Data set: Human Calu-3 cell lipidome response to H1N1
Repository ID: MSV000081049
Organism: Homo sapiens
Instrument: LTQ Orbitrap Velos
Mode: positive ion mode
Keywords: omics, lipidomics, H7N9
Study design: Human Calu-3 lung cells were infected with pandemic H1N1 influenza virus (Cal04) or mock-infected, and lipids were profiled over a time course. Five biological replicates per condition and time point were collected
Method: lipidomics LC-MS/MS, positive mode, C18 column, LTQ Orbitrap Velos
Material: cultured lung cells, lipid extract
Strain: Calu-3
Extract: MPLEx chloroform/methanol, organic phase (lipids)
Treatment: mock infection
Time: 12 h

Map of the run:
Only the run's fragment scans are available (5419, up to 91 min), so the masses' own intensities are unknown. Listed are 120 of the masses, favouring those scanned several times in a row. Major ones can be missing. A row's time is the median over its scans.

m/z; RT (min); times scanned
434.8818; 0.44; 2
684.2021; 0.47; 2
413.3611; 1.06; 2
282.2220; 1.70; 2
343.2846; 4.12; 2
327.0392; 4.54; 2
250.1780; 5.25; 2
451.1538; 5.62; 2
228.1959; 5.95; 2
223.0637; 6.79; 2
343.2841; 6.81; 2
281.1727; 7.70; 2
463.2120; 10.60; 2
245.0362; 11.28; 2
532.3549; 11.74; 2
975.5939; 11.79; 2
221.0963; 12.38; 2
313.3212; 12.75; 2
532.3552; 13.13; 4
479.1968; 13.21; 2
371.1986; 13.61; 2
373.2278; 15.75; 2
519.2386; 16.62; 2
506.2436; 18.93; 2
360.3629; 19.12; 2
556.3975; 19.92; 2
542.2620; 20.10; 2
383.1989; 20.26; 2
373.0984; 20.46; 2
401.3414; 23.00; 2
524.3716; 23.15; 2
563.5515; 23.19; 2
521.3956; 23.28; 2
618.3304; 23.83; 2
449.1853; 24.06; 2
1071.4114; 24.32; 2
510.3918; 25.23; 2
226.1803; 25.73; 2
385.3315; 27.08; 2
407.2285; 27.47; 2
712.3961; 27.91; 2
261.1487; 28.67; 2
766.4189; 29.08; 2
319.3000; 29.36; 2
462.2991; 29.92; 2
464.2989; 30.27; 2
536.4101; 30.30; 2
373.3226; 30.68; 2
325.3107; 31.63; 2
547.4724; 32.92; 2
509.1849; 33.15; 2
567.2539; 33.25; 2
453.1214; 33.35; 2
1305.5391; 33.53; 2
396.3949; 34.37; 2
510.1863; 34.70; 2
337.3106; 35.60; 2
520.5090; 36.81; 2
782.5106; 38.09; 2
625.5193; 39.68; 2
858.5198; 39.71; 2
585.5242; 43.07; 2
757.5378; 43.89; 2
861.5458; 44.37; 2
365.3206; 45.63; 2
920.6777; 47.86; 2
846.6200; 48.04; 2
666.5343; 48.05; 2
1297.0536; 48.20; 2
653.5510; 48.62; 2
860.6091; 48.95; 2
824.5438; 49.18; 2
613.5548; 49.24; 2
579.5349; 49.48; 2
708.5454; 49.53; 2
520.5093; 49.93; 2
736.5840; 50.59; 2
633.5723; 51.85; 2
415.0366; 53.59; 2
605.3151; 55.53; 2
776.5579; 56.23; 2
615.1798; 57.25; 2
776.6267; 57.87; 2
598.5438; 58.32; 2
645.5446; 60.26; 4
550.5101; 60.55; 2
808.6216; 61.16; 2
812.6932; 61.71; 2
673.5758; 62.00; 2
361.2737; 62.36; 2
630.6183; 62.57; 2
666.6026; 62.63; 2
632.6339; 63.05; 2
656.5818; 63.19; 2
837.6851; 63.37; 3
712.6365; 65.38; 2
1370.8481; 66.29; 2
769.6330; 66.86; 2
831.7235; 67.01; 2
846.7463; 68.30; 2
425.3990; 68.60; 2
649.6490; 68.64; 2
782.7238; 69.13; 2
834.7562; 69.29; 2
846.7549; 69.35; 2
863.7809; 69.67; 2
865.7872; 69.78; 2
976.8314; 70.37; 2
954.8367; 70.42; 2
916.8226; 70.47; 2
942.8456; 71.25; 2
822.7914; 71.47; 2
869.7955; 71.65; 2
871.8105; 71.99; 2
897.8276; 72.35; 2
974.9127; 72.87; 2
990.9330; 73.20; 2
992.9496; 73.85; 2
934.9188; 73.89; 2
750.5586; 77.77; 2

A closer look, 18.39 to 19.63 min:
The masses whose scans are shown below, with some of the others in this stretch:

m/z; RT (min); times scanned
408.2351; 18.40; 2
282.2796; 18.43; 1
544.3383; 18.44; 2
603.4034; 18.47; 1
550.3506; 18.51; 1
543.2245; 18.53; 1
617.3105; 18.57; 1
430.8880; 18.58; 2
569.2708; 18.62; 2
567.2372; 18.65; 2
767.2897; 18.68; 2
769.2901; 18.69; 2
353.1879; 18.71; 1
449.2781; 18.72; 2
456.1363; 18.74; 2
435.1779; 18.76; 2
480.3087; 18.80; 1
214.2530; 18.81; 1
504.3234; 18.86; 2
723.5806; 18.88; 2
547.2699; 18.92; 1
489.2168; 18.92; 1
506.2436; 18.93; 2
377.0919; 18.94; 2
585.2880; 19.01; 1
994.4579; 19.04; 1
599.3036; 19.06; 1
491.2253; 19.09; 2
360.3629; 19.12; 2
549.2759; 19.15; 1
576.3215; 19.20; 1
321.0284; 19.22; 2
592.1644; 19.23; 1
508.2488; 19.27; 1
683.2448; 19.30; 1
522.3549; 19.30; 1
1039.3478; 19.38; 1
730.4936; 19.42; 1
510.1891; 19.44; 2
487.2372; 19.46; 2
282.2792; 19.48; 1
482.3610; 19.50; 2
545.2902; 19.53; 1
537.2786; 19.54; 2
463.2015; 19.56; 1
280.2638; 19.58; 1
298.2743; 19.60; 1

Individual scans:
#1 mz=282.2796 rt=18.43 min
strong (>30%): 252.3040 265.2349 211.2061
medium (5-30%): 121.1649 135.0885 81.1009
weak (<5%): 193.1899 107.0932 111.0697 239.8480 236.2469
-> Tentative composition C18H36NO+.

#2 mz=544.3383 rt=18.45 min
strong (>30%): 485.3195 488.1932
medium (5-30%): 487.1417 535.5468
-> Ion formula C26H52NNaO7P+; adduct and structure open. This scan alone may not settle the call.

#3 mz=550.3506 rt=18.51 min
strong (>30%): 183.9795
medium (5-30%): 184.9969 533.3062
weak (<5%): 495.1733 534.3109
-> A weak lead: PC 19:1, C27H52NO8P, [M+H]+. This ion alone may not settle the call.

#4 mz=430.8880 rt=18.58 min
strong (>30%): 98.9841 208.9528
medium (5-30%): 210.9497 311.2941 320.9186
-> Reads as inorganic or metal-containing ion.

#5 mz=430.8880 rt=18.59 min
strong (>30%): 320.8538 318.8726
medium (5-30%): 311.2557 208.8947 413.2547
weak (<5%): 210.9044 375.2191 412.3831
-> Reads as inorganic or metal-containing ion. This scan alone may not settle the call.

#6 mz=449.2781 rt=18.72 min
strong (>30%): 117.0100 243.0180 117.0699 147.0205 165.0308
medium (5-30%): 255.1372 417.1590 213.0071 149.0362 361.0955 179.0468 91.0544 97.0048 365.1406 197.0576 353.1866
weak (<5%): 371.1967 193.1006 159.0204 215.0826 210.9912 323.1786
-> Fragments with one fitting formula: 117.0699 C9H9+, 91.0544 C7H7+.

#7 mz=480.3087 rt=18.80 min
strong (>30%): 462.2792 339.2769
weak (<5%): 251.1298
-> Ion formula C23H47NO7P+; adduct and structure open. This scan alone may not settle the call. Some main peaks are unassigned, so the spectrum may be mixed.

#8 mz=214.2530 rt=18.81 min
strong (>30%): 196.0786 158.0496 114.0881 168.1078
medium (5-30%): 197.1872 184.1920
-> Ion formula C14H32N+; adduct and structure open.

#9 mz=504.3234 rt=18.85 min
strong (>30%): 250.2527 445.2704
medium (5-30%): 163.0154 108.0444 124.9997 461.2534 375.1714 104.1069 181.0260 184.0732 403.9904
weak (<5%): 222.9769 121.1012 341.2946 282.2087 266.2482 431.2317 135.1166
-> Fragments with one fitting formula: 108.0444 C6H6NO+, 104.1069 C5H14NO+.

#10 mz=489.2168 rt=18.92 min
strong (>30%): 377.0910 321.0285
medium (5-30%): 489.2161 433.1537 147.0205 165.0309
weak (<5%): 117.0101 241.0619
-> Mass differences fit C4H8 to 433.1537. Ranked ion formulas (unconfirmed): C23H39O7P2+, score 0.38; C28H35NaO4P+, score 0.09.

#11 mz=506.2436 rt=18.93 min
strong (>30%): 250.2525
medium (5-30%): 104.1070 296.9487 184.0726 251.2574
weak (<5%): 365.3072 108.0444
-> Fragments with one fitting formula: 104.1070 C5H14NO+.

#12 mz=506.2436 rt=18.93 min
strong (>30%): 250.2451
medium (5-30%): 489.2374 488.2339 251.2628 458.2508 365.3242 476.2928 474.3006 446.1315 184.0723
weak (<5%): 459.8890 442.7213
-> Mass differences fit H2O to 488.2339.

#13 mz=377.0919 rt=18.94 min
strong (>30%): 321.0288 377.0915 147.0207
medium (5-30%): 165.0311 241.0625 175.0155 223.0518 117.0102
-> Reads as metal adduct ion.

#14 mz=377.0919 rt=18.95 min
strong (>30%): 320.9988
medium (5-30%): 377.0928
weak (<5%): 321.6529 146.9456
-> Probably not a sample metabolite as such: calcium adduct ion, CaC17H21O7+. This scan alone may not settle the call.

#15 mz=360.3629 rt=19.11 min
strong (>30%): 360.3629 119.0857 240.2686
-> Ion formula C25H46N+; adduct and structure open. Class: Benzene and substituted derivatives.

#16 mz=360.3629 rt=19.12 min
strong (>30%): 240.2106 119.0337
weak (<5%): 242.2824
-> Ion formula C25H46N+; adduct and structure open. This scan alone may not settle the call.

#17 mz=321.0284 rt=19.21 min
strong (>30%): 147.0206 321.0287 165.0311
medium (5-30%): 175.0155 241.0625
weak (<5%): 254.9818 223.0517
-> Reads as metal adduct ion.

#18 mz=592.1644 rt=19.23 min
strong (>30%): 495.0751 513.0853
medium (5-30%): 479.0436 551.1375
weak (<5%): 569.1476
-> Ranked ion formulas (unconfirmed): C25H31NNaO14+, score 0.27; C20H35NO17P+, score 0.14.

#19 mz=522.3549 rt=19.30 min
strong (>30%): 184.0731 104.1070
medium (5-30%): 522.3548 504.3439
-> [M+H]+ of LPC 18:1, C26H52NO7P (rule-based lipid annotation). The chain is known only by its carbons and double bonds.

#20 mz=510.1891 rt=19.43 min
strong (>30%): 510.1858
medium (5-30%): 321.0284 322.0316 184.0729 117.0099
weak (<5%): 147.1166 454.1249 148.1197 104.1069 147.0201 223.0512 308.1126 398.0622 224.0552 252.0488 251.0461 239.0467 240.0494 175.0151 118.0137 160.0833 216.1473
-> Mass differences fit C4H8 to 454.1249. Fragments with one fitting formula: 147.1166 C11H15+, 104.1069 C5H14NO+.

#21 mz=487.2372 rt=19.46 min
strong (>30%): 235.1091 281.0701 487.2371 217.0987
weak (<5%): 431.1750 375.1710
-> Ranked ion formulas (unconfirmed): C24H41O6P2+, score 0.81. The first would be C24H40O6P2 as [M+H]+.

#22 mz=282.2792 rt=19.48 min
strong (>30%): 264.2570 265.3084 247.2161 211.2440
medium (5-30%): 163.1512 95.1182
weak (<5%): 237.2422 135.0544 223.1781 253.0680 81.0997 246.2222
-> Tentative composition C18H36NO+.

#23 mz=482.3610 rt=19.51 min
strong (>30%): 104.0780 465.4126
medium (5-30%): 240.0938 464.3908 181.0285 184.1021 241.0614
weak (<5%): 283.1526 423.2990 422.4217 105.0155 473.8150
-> Ion formula C24H53NO6P+; adduct and structure open. This scan alone may not settle the call.

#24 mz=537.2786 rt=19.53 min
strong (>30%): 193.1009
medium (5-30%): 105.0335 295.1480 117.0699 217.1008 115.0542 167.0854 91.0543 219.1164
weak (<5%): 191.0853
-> Fragments with one fitting formula: 117.0699 C9H9+, 115.0542 C9H7+, 91.0543 C7H7+.

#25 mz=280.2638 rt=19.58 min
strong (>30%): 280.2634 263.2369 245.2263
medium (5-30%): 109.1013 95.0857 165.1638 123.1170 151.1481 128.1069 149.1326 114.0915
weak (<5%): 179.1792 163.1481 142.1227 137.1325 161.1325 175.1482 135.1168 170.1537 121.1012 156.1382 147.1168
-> Ion formula C18H34NO+; adduct and structure open. Class: Fatty Acyls.

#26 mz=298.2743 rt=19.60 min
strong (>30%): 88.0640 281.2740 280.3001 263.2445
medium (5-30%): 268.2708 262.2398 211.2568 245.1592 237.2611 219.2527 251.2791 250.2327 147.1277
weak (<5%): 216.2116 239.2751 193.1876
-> Tentative composition C18H36NO2+.

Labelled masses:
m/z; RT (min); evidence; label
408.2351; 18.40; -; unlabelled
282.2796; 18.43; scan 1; tentatively C18H36NO+
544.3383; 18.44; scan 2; probably C26H52NNaO7P+
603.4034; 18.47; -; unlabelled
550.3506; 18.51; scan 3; tentatively PC 19:1, C27H52NO8P [M+H]+
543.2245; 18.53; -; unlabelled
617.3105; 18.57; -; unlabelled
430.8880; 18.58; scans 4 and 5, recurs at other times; probably an inorganic or metal-containing ion (perhaps background, or a peak's tail)
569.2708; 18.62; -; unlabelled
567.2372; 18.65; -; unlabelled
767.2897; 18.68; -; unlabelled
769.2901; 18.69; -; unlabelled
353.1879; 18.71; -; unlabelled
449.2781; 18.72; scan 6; unlabelled
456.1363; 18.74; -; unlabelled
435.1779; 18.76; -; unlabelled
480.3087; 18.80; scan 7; probably C23H47NO7P+ (the spectrum may be mixed)
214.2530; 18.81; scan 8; probably C14H32N+
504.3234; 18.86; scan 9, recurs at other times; unlabelled (perhaps background, or a peak's tail)
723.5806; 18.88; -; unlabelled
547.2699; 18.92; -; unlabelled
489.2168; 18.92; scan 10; unlabelled
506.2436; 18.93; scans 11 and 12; unlabelled
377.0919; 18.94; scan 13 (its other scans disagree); probably a metal adduct ion
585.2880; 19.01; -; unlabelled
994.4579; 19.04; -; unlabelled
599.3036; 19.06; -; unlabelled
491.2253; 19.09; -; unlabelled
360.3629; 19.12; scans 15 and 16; C25H46N+
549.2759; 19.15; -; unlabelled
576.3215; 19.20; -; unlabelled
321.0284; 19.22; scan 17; probably a metal adduct ion
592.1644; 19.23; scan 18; unlabelled
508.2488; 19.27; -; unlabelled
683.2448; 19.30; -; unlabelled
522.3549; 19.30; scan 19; LPC 18:1, C26H52NO7P [M+H]+
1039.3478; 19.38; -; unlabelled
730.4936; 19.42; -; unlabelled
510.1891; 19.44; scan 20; unlabelled
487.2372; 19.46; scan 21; unlabelled
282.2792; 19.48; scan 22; tentatively C18H36NO+
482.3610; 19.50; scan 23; probably C24H53NO6P+
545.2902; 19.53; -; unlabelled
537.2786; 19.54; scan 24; unlabelled
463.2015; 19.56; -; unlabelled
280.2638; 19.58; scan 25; C18H34NO+
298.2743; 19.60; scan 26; tentatively C18H36NO2+